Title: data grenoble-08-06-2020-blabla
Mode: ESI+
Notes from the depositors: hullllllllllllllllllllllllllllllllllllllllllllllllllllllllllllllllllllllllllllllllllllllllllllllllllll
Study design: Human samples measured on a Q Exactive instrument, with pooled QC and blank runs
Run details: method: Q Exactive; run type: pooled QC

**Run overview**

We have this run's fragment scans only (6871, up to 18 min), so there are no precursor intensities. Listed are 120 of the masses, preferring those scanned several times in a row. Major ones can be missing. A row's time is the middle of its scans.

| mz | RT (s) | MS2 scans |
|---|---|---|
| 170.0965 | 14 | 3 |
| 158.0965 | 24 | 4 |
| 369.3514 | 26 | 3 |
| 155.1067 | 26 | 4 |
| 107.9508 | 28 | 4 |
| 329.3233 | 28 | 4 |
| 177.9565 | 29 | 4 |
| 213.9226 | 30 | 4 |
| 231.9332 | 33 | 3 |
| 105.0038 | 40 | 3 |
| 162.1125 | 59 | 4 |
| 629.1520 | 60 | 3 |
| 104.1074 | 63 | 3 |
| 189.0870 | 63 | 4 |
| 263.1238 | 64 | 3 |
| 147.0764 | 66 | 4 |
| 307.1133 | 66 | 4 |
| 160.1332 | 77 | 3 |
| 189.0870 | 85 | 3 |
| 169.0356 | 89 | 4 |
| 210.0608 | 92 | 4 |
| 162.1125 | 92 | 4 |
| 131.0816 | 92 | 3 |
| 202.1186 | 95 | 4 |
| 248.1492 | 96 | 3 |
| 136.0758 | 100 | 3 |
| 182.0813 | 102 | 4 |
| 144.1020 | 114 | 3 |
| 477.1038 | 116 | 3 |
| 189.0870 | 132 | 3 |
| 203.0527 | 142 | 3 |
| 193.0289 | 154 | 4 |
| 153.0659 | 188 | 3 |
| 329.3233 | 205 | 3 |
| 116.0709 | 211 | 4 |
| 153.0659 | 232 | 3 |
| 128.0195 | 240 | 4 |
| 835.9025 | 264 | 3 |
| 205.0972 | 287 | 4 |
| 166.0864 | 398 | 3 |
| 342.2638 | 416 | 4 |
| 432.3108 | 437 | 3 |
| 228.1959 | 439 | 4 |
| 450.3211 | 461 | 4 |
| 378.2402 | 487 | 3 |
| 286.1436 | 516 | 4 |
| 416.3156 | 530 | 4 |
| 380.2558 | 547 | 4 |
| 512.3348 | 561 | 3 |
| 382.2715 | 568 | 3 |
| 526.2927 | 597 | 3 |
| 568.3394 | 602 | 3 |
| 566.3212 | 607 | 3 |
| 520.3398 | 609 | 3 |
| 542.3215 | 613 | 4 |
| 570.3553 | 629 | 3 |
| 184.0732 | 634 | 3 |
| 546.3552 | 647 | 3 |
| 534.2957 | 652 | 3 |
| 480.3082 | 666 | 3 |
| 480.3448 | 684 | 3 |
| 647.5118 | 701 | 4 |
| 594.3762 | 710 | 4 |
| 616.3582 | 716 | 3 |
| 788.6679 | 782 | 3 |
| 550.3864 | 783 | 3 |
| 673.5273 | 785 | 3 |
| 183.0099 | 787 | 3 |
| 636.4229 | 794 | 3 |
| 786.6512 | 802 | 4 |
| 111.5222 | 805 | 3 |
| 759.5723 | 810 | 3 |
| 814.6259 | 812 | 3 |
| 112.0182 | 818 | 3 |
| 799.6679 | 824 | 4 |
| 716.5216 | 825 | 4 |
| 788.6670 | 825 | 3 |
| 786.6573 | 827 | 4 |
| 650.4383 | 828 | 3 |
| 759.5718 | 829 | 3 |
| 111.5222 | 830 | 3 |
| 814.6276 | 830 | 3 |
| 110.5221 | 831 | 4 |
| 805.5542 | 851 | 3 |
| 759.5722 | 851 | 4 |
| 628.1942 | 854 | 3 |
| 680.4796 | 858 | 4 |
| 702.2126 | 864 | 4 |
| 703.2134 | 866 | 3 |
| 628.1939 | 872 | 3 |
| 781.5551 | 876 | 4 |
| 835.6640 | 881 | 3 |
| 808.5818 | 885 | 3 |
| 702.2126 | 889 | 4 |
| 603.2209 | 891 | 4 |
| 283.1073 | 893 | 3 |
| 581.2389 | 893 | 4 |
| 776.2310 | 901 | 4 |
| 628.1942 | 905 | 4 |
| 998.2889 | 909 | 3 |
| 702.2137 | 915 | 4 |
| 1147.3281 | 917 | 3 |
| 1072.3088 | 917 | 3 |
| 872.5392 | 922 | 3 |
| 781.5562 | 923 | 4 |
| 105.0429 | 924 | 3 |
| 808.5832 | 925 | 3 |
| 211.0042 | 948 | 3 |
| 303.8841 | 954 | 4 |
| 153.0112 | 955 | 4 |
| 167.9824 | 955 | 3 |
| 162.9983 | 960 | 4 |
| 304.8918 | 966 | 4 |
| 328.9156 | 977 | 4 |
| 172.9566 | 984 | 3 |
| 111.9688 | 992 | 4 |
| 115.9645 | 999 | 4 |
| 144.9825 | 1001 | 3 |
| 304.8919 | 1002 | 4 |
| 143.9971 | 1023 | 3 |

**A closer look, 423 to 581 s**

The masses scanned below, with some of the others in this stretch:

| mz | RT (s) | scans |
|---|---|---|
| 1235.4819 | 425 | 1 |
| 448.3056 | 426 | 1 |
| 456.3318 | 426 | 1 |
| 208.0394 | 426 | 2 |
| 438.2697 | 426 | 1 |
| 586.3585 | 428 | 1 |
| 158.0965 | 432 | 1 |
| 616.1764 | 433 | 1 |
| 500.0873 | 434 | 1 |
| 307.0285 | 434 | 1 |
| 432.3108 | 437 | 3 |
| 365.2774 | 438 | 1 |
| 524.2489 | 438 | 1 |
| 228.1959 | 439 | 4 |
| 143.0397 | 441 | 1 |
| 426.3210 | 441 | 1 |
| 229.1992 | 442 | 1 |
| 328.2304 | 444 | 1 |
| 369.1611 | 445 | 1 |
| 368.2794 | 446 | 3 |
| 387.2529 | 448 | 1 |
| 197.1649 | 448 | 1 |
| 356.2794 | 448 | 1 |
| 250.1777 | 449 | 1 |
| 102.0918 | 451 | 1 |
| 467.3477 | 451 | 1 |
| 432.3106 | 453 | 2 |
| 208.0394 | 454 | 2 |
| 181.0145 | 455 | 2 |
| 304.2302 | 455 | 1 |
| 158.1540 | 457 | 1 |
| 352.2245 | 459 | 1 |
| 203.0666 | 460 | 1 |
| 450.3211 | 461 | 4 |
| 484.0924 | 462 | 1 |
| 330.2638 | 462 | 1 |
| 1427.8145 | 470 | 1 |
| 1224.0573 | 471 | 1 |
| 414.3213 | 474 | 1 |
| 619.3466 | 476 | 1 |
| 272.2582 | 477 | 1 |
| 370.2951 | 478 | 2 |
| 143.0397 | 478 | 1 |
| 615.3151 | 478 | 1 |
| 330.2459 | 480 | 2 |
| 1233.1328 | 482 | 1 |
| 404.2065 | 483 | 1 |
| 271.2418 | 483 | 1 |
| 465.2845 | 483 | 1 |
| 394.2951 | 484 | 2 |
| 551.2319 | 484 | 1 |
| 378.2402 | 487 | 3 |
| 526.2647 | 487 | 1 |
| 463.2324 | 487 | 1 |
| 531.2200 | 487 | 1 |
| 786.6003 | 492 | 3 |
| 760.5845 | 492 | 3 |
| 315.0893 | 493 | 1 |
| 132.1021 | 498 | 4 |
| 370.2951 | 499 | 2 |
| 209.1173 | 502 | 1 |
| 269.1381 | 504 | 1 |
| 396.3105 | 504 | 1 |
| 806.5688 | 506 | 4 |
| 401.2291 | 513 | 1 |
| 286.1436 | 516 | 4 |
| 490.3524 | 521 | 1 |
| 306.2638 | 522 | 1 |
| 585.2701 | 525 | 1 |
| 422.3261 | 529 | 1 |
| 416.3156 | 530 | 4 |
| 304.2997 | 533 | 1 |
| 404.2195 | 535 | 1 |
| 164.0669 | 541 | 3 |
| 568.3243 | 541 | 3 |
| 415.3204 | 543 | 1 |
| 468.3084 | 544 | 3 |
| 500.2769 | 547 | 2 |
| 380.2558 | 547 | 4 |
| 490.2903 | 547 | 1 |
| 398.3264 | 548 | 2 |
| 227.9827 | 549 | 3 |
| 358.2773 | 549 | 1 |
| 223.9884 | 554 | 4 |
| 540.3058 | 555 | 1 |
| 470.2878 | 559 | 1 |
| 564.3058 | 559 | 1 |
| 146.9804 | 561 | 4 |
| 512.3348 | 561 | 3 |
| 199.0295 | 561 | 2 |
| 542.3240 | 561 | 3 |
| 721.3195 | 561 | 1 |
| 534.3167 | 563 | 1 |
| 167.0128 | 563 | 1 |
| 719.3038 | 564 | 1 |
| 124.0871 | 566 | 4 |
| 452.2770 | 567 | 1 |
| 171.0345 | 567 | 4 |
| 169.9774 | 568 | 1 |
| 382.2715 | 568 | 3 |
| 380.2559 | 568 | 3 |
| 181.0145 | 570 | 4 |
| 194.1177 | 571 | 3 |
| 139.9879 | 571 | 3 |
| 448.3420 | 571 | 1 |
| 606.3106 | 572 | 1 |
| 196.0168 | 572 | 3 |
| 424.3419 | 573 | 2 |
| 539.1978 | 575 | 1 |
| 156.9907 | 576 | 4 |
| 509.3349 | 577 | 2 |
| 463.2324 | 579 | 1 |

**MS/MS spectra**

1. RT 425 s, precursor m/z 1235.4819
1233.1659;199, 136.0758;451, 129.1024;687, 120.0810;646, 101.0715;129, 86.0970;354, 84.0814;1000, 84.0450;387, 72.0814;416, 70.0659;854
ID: Formula: undetermined. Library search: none.

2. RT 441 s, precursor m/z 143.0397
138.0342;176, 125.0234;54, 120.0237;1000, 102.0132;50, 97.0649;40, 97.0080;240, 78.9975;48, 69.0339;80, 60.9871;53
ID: Formula: undetermined. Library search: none.

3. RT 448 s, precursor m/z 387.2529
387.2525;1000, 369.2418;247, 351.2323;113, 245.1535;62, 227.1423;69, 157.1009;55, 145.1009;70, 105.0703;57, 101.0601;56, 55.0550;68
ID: Composition C24H35O4+; not identified further. Estimated probability 1.00. Likely class: Steroids and steroid derivatives.
Possible structures (probability):
12alpha-hydroxy-3-oxochola-4,6-dien-24-oate, CC(CCC(=O)O)C1CCC2C3C=CC4=CC(=O)CCC4(C)C3CC(O)C12C as [M+H]+ (6%)
7alpha,12alpha-dihydroxy-3-oxochol-4-en-24-oate, CC(CCC(=O)O)C1CCC2C3C(O)CC4=CC(=O)CCC4(C)C3CC(O)C12C as [M+H-H2O]+ (5%)
Monoketocholic acid, CC(CCC(=O)O)C1CCC2C3C(O)CC4CC(O)CC(=O)C4(C)C3CC(O)C12C as [M+H-2H2O]+ (3%)
something else (86%)
Fragment ions:
55.0550: C4H7+
101.0601: C5H9O2+
105.0703: C8H9+
145.1009: C11H13+
157.1009: C12H13+
245.1535: C16H21O2+
351.2323: C24H31O2+ loss of 2 H2O
387.2525: C24H35O4+ precursor

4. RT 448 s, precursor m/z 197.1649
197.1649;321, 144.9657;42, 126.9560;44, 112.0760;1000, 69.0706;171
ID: Likely di(piperidin-1-yl)methanone, O=C(N1CCCCC1)N1CCCCC1 (C11H20N2O, [M+H]+). This scan alone may not settle the call. Estimated probability 0.70.
Possible structures for C11H20N2O [M+H]+ (probability):
di(piperidin-1-yl)methanone, O=C(N1CCCCC1)N1CCCCC1 (70%)
something else (30%)
Fragment ions:
69.0706: C5H9+
112.0760: C6H10NO+ (piece *C(=O)N1CCCCC1)
197.1649: C11H21N2O+ precursor

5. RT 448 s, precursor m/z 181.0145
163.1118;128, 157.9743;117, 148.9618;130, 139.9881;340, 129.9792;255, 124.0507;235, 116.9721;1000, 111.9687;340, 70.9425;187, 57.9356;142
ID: Likely inorganic or metal-containing ion. Estimated probability 0.80.

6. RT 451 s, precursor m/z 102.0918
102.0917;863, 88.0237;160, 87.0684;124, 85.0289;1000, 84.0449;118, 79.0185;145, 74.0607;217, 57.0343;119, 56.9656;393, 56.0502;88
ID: Tentative composition C5H12NO+. Some main peaks are unassigned, so the spectrum may be mixed.

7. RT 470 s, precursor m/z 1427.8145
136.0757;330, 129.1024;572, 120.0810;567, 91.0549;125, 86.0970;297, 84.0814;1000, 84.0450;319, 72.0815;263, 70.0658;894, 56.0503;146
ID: Formula: undetermined. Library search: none.

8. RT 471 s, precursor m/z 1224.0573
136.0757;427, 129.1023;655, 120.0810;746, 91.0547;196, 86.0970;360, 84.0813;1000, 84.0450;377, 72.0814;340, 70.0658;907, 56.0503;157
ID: Formula: undetermined. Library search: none.

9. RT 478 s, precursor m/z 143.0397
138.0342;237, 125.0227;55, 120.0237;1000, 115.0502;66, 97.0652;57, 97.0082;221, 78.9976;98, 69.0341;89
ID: Formula: undetermined. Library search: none.

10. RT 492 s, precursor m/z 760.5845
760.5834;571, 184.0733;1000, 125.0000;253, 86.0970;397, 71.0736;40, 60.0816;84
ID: phosphatidylcholine; PC 34:1; C42H82NO8P; [M+H]+. Sum composition; the individual chains are not resolved.
Fragment ions:
60.0816: C3H10N+
86.0970: C5H12N+
125.0000: C2H6O4P+
184.0733: C5H15NO4P+
760.5834: C42H83NO8P+ precursor

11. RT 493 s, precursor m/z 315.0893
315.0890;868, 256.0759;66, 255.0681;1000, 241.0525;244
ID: Tentative composition C17H16ClN2O2+.

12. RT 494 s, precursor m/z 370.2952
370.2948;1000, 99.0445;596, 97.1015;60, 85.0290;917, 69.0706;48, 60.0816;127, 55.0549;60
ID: Fragments are those of a acylcarnitine. Mass fits CAR 14:1, C21H39NO4, as [M+H]+.
Fragment ions:
55.0549: C4H7+
60.0816: C3H10N+
69.0706: C5H9+
85.0290: C4H5O2+
97.1015: C7H13+
99.0445: C5H7O2+
370.2948: C21H40NO4+ precursor

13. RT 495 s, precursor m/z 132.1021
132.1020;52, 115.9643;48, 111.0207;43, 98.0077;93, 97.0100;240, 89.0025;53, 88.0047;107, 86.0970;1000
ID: C6H14NO2+; most likely C6H13NO2 as [M+H]+. No structure assigned. Estimated probability 1.00. Likely class: Carboxylic acids and derivatives.
Possible structures for C6H13NO2 [M+H]+ (probability):
Leucine, CC(C)CC(N)C(=O)O (13%)
Isoleucine, CCC(C)C(N)C(=O)O (6%)
Norleucine, CCCCC(N)C(=O)O (4%)
something else (77%)
Fragment ions:
86.0970: C5H12N+ loss of CH2O2
132.1020: C6H14NO2+ precursor

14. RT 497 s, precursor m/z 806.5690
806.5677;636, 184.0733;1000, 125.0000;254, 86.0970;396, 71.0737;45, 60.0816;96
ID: PC 38:6, C46H80NO8P, [M+H]+; phosphatidylcholine by its class-specific fragments.
Fragment ions:
60.0816: C3H10N+
86.0970: C5H12N+
125.0000: C2H6O4P+
184.0733: C5H15NO4P+
806.5677: C46H81NO8P+ precursor

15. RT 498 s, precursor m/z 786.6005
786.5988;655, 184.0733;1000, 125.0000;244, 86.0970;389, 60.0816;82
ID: Lipid: PC 36:2 (C44H84NO8P, [M+H]+).
Fragment ions:
60.0816: C3H10N+
86.0970: C5H12N+
125.0000: C2H6O4P+
184.0733: C5H15NO4P+
786.5988: C44H85NO8P+ precursor

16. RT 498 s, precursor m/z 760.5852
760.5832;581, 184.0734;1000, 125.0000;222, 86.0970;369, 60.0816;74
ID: phosphatidylcholine; PC 34:1; C42H82NO8P; [M+H]+.
Fragment ions:
60.0816: C3H10N+
86.0970: C5H12N+
125.0000: C2H6O4P+
184.0734: C5H15NO4P+
760.5832: C42H83NO8P+ precursor

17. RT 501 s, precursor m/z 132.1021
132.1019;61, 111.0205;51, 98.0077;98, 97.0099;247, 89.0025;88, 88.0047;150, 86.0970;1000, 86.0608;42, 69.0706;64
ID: C6H14NO2+; most likely C6H13NO2 as [M+H]+. No structure assigned. Estimated probability 1.00. Likely class: Carboxylic acids and derivatives.
Possible structures for C6H13NO2 [M+H]+ (probability):
Leucine, CC(C)CC(N)C(=O)O (13%)
Isoleucine, CCC(C)C(N)C(=O)O (6%)
Norleucine, CCCCC(N)C(=O)O (4%)
something else (77%)
Fragment ions:
69.0706: C5H9+ loss of CH5NO2
86.0608: C4H8NO+ loss of C2H6O
86.0970: C5H12N+ loss of CH2O2
132.1019: C6H14NO2+ precursor

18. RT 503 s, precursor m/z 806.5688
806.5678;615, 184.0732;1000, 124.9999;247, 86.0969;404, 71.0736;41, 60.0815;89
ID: PC 38:6, C46H80NO8P, [M+H]+; phosphatidylcholine by its class-specific fragments.
Fragment ions:
60.0815: C3H10N+
86.0969: C5H12N+
124.9999: C2H6O4P+
184.0732: C5H15NO4P+
806.5678: C46H81NO8P+ precursor

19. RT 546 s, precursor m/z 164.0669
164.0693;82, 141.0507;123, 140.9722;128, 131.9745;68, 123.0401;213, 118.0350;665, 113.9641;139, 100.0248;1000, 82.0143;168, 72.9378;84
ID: Probably not a sample metabolite as such: magnesium adduct ion, MgC6H10N3O+. Estimated probability 0.56.

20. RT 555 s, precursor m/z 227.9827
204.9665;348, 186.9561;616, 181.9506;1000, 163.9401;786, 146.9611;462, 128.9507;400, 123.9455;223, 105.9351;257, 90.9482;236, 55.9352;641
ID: Likely inorganic or metal-containing ion. Estimated probability 0.80.

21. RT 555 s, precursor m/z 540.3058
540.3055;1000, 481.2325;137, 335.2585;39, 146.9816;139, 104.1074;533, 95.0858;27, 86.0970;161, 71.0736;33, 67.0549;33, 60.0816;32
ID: Tentatively the lipid LPC 18:3 (C26H48NO7P, [M+Na]+). Estimated probability 0.63.
Fragment ions:
60.0816: C3H10N+
67.0549: C5H7+
86.0970: C5H12N+
95.0858: C7H11+
104.1074: C5H14NO+
146.9816: C2H5NaO4P+
335.2585: C21H35O3+
481.2325: C23H39NaO7P+ loss of C3H9N
540.3055: C26H48NNaO7P+ precursor

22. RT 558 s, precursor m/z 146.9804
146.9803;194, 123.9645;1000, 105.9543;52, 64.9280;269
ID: Probably not a sample metabolite as such: magnesium adduct ion, MgC2H4N2O2Cl+. Estimated probability 0.69.

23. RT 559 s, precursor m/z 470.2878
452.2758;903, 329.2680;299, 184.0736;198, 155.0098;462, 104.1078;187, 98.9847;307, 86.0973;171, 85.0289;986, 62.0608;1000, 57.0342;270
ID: Tentative composition C21H45NO8P+. Estimated probability 0.62. Likely class: Glycerophospholipids.
Fragment ions:
57.0342: C3H5O+
62.0608: C2H8NO+
85.0289: C4H5O2+
86.0973: C5H12N+
98.9847: H4O4P+
104.1078: C5H14NO+
184.0736: C5H15NO4P+

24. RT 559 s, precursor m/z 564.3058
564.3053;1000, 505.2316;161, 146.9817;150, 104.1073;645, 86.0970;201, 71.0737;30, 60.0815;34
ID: Tentatively the lipid LPC 20:5 (C28H48NO7P, [M+Na]+). Estimated probability 0.51.
Fragment ions:
60.0815: C3H10N+
86.0970: C5H12N+
104.1073: C5H14NO+
146.9817: C2H5NaO4P+
564.3053: C28H48NNaO7P+ precursor

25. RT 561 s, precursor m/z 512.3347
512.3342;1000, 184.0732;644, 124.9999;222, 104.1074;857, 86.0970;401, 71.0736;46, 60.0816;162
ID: Tentatively the lipid LPC 16:0;O (C24H50NO8P, [M+H]+). Estimated probability 0.98.
Fragment ions:
60.0816: C3H10N+
86.0970: C5H12N+
104.1074: C5H14NO+
124.9999: C2H6O4P+
184.0732: C5H15NO4P+
512.3342: C24H51NO8P+ precursor

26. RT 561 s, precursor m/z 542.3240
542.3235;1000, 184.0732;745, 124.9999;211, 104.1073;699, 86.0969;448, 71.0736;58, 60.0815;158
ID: Appears at about the same time as scan 24, and together they fit one molecule, C28H48NO7P, as [M+Na]+ there and [M+H]+ here. [M+H]+ of LPC 20:5, C28H48NO7P (rule-based lipid annotation). Double-bond position and branching are not determined.
Fragment ions:
60.0815: C3H10N+
86.0969: C5H12N+
104.1073: C5H14NO+
124.9999: C2H6O4P+
184.0732: C5H15NO4P+
542.3235: C28H49NO7P+ precursor

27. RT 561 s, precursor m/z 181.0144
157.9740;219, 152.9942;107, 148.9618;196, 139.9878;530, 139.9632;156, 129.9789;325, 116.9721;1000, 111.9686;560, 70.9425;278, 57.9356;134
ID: Likely inorganic or metal-containing ion. Estimated probability 0.80.

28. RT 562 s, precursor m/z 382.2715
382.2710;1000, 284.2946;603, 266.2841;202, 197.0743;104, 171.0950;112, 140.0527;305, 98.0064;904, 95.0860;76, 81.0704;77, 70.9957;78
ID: Composition C18H41NO5P+; not identified further.

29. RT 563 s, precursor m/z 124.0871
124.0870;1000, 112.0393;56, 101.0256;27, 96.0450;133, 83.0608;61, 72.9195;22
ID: Tentative composition C6H10N3+. The call may need more than this one scan.

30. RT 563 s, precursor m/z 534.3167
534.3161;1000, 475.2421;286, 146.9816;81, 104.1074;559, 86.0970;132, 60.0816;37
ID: Appears at about the same time as scan 25, and together they fit one molecule, C24H50NO8P, as [M+H]+ there and [M+Na]+ here. Tentatively the lipid LPC 16:0;O (C24H50NO8P, [M+Na]+). Estimated probability 0.95.
Fragment ions:
60.0816: C3H10N+
86.0970: C5H12N+
104.1074: C5H14NO+
146.9816: C2H5NaO4P+
534.3161: C24H50NNaO8P+ precursor

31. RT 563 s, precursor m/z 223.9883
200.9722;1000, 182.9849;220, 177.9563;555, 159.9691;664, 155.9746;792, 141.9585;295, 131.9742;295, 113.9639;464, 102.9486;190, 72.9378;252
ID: Likely inorganic or metal-containing ion. Estimated probability 0.80.

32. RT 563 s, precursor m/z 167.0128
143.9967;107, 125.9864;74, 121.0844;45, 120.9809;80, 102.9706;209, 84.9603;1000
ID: Likely inorganic or metal-containing ion. Estimated probability 0.80.

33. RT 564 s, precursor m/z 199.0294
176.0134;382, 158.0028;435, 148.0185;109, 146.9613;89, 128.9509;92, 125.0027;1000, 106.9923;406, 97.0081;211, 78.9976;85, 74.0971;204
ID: Formula: undetermined. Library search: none.

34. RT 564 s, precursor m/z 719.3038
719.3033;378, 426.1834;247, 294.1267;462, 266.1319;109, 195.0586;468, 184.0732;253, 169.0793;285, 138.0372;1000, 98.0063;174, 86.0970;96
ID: [M+H]+ of C37H46N6O5S2; a weak lead is CC(C)C(NC(=O)N(C)Cc1csc(C2CC2)n1)C(=O)NC(Cc1ccccc1)CC(O)C(Cc1ccccc1)NC(=O)OCc1cncs1 or something close to it. Estimated probability 0.52. Likely class: Carboxylic acids and derivatives.
Possible structures for C37H46N6O5S2 [M+H]+ (probability):
CC(C)C(NC(=O)N(C)Cc1csc(C2CC2)n1)C(=O)NC(Cc1ccccc1)CC(O)C(Cc1ccccc1)NC(=O)OCc1cncs1 (31%)
C=C(C)c1nc(CN(C)C(=O)NC(C(=O)NC(Cc2ccccc2)CC(O)C(Cc2ccccc2)NC(=O)OCc2cncs2)C(C)C)cs1 (9%)
CC(C)C(NC(=O)N(C)Cc1csc(C2CC2)n1)C(=O)NC(Cc1ccccc1)C(O)CC(Cc1ccccc1)NC(=O)OCc1cncs1 (3%)
something else (57%)
Fragment ions:
86.0970: C5H12N+
98.0063: C4H4NS+
138.0372: C7H8NS+
169.0793: C8H13N2S+
195.0586: C9H11N2OS+
719.3033: C37H47N6O5S2+ precursor

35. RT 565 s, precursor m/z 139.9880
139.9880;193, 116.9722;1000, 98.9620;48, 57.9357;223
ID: Likely inorganic or metal-containing ion. Estimated probability 0.80.

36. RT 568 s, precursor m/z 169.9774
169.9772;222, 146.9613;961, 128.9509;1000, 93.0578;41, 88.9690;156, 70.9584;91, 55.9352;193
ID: Likely inorganic or metal-containing ion. Estimated probability 0.80.

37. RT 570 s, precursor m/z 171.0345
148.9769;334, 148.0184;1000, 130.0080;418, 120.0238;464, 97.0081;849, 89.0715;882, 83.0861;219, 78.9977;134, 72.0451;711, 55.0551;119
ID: Formula: undetermined. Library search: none.

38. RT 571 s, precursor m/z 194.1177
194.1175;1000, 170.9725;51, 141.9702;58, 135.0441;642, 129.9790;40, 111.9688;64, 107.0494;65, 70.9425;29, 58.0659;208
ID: Tentative composition C11H16NO2+. The call may need more than this one scan. Estimated probability 0.84.
Possible structures for C11H16NO2 [M]+ (probability):
(4-carboxyphenyl)methyl-trimethylazanium, C[N+](C)(C)Cc1ccc(C(=O)O)cc1 (41%)
(3-carboxyphenyl)methyl-trimethylazanium, C[N+](C)(C)Cc1cccc(C(=O)O)c1 (4%)
something else (55%)
Fragment ions:
58.0659: C3H8N+
107.0494: C7H7O+ loss of C4H9NO
135.0441: C8H7O2+ loss of C3H9N
194.1175: C11H16NO2+ precursor

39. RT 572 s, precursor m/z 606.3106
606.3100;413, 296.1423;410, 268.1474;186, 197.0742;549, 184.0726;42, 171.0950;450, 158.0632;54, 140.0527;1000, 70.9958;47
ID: Likely CC(C)c1nc(CN(C)C(=O)NC(C(=O)NC(Cc2ccccc2)CC2OC(=O)NC2Cc2ccccc2)C(C)C)cs1 (C33H43N5O4S, [M+H]+). Estimated probability 0.74. Likely class: Carboxylic acids and derivatives.
Possible structures for C33H43N5O4S [M+H]+ (probability):
CC(C)c1nc(CN(C)C(=O)NC(C(=O)NC(Cc2ccccc2)CC2OC(=O)NC2Cc2ccccc2)C(C)C)cs1 (74%)
something else (26%)
Fragment ions:
70.9958: C3H3S+
140.0527: C7H10NS+ (piece *Cc1csc(C(C)C)n1)
158.0632: C7H12NOS+
171.0950: C8H15N2S+ (piece *N(C)Cc1csc(C(C)C)n1)
197.0742: C9H13N2OS+ (piece *C(=O)N(C)Cc1csc(C(C)C)n1)
268.1474: C18H20O2+•
296.1423: C19H20O3+•
606.3100: C33H44N5O4S+ precursor

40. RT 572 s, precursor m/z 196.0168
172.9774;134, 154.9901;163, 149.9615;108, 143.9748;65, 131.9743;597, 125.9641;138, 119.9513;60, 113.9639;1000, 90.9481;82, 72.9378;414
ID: Likely inorganic or metal-containing ion. Estimated probability 0.80.

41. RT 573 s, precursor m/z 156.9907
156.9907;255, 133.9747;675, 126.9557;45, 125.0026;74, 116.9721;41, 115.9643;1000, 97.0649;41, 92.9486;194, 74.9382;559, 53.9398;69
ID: Likely inorganic or metal-containing ion. Estimated probability 0.80.

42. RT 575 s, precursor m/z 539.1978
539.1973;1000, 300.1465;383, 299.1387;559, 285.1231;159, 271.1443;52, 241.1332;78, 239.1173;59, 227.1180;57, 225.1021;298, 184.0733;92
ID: Formula: undetermined. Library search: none.

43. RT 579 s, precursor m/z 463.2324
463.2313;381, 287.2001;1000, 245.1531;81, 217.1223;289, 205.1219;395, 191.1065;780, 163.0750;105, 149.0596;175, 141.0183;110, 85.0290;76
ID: Composition C25H35O8+; not identified further. Estimated probability 0.97.
Fragment ions:
85.0290: C4H5O2+
141.0183: C6H5O4+
149.0596: C9H9O2+
163.0750: C10H11O2+
191.1065: C12H15O2+
217.1223: C14H17O2+
463.2313: C25H35O8+ precursor

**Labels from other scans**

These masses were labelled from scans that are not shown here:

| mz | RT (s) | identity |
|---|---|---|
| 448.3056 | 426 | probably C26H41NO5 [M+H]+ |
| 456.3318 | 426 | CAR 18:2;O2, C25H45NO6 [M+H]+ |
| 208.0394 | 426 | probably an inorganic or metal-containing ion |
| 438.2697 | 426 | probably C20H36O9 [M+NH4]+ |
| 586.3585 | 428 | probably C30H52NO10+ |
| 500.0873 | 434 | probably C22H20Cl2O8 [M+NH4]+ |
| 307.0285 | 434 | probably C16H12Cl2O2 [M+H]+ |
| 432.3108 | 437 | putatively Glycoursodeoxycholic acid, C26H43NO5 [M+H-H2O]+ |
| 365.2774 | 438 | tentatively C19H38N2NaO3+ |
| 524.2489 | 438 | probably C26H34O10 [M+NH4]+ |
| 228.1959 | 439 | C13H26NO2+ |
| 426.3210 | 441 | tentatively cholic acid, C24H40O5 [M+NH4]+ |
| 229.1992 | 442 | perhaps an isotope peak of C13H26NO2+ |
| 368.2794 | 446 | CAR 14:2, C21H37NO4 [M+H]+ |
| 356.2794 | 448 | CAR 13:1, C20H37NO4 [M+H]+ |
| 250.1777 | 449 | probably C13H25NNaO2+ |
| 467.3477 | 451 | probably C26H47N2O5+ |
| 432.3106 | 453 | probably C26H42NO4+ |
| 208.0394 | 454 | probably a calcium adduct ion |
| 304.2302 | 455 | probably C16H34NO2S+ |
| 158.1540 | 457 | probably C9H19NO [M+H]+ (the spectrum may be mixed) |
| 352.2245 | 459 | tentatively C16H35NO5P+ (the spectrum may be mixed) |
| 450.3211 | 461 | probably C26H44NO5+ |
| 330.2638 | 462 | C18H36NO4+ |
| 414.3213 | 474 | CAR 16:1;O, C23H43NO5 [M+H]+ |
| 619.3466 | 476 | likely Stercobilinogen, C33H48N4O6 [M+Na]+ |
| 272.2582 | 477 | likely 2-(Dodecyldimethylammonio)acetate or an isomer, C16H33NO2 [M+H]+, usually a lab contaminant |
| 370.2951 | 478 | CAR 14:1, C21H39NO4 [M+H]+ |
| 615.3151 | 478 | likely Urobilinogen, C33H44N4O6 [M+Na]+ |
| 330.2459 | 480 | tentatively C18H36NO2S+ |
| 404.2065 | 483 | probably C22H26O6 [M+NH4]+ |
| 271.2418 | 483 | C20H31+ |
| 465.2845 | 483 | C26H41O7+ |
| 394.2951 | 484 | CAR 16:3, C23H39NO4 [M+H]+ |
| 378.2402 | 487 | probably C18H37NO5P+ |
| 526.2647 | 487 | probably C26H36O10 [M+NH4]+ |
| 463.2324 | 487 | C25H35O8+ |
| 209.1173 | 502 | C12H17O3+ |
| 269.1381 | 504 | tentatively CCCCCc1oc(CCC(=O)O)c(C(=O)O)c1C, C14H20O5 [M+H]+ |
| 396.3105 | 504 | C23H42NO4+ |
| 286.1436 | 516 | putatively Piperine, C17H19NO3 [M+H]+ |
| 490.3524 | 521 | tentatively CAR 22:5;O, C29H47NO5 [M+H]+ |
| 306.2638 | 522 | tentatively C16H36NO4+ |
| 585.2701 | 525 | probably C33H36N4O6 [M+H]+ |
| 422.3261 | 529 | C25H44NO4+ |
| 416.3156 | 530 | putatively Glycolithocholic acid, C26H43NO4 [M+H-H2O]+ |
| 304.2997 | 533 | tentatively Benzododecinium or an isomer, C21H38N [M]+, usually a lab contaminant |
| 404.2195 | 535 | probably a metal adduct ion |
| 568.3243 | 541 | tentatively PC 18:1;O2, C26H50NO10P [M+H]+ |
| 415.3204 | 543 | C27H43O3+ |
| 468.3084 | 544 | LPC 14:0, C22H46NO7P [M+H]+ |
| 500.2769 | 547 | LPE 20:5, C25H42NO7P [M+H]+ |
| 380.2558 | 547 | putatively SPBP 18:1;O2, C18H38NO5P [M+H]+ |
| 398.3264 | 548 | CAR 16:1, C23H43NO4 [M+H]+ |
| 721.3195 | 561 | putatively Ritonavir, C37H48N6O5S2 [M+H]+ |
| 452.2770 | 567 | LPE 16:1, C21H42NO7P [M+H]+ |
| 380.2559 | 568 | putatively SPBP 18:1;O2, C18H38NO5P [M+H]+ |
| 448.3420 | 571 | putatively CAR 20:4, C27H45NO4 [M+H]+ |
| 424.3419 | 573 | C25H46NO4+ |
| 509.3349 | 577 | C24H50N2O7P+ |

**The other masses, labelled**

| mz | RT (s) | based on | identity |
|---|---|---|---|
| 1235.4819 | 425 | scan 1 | no label |
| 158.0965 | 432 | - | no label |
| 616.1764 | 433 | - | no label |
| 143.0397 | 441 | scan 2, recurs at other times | no label (perhaps background, or a peak's tail) |
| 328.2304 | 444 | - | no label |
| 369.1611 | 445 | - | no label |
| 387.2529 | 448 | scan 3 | C24H35O4+ |
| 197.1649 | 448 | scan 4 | likely di(piperidin-1-yl)methanone, C11H20N2O [M+H]+, usually a lab contaminant |
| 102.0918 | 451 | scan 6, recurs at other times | tentatively C5H12NO+ (the spectrum may be mixed) (perhaps background, or a peak's tail) |
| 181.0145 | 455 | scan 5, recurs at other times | probably an inorganic or metal-containing ion (perhaps background, or a peak's tail) |
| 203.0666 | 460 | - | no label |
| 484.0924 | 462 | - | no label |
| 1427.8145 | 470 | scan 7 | no label |
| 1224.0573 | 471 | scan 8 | no label |
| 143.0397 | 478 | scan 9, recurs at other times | no label (perhaps background, or a peak's tail) |
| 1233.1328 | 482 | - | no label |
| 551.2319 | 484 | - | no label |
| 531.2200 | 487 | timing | probably [M+Na]+ of the molecule that gives 526.2647 (C26H36O10) |
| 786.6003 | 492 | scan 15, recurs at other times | PC 36:2, C44H84NO8P [M+H]+ (perhaps background, or a peak's tail) |
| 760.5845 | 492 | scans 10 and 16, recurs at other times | PC 34:1, C42H82NO8P [M+H]+ (perhaps background, or a peak's tail) |
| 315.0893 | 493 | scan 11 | tentatively C17H16ClN2O2+ |
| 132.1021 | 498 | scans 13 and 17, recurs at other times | probably C6H13NO2 [M+H]+ (perhaps background, or a peak's tail) |
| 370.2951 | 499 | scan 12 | CAR 14:1, C21H39NO4 [M+H]+ |
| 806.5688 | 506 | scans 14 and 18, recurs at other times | PC 38:6, C46H80NO8P [M+H]+ (perhaps background, or a peak's tail) |
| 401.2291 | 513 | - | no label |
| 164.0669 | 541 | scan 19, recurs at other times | probably a magnesium adduct ion (perhaps background, or a peak's tail) |
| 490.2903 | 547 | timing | probably [M+Na]+ of the molecule that gives 468.3084 (LPC 14:0) |
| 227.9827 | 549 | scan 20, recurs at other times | probably an inorganic or metal-containing ion (perhaps background, or a peak's tail) |
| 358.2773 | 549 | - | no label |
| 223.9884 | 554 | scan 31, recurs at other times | probably an inorganic or metal-containing ion (perhaps background, or a peak's tail) |
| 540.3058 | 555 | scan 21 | tentatively LPC 18:3, C26H48NO7P [M+Na]+ |
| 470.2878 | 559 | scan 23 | tentatively C21H45NO8P+ |
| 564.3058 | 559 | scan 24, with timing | probably [M+Na]+ of the molecule that gives 542.3240 (LPC 20:5) |
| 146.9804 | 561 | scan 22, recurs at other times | probably a magnesium adduct ion (perhaps background, or a peak's tail) |
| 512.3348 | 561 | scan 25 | tentatively LPC 16:0;O, C24H50NO8P [M+H]+ |
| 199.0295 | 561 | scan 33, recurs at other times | no label (perhaps background, or a peak's tail) |
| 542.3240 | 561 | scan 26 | LPC 20:5, C28H48NO7P [M+H]+ |
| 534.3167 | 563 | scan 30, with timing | probably [M+Na]+ of the molecule that gives 512.3348 (tentatively LPC 16:0;O) |
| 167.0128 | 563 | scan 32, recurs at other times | probably an inorganic or metal-containing ion (perhaps background, or a peak's tail) |
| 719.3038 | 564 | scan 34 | tentatively CC(C)C(NC(=O)N(C)Cc1csc(C2CC2)n1)C(=O)NC(Cc1ccccc1)CC(O)C(Cc1ccccc1)NC(=O)OCc1cncs1 or an isomer, C37H46N6O5S2 [M+H]+ |
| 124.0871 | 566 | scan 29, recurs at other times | tentatively C6H10N3+ (perhaps background, or a peak's tail) |
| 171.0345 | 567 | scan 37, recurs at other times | no label (perhaps background, or a peak's tail) |
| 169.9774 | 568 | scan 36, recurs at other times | probably an inorganic or metal-containing ion (perhaps background, or a peak's tail) |
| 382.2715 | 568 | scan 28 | probably C18H41NO5P+ |
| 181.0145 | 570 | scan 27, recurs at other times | probably an inorganic or metal-containing ion (perhaps background, or a peak's tail) |
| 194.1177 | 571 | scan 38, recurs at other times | tentatively C11H16NO2+ (perhaps background, or a peak's tail) |
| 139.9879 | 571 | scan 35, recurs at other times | probably an inorganic or metal-containing ion (perhaps background, or a peak's tail) |
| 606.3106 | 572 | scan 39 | likely CC(C)c1nc(CN(C)C(=O)NC(C(=O)NC(Cc2ccccc2)CC2OC(=O)NC2Cc2ccccc2)C(C)C)cs1, C33H43N5O4S [M+H]+ |
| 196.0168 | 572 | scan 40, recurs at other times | probably an inorganic or metal-containing ion (perhaps background, or a peak's tail) |
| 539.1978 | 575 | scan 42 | no label |
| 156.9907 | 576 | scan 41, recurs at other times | probably an inorganic or metal-containing ion (perhaps background, or a peak's tail) |
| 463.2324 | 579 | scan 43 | C25H35O8+ |

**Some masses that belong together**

- At 487 s, 2 masses probably come from one molecule, C26H36O10: 526.2647 [M+NH4]+ and 531.2200 [M+Na]+.
- At 544 s, 2 masses probably come from one molecule, LPC 14:0 (C22H46NO7P): 468.3084 [M+H]+ and 490.2903 [M+Na]+.
- At 561 s, 2 masses probably come from one molecule, tentatively LPC 16:0;O (C24H50NO8P): 512.3348 [M+H]+ and 534.3167 [M+Na]+.
- At 561 s, 2 masses probably come from one molecule, LPC 20:5 (C28H48NO7P): 542.3240 [M+H]+ and 564.3058 [M+Na]+.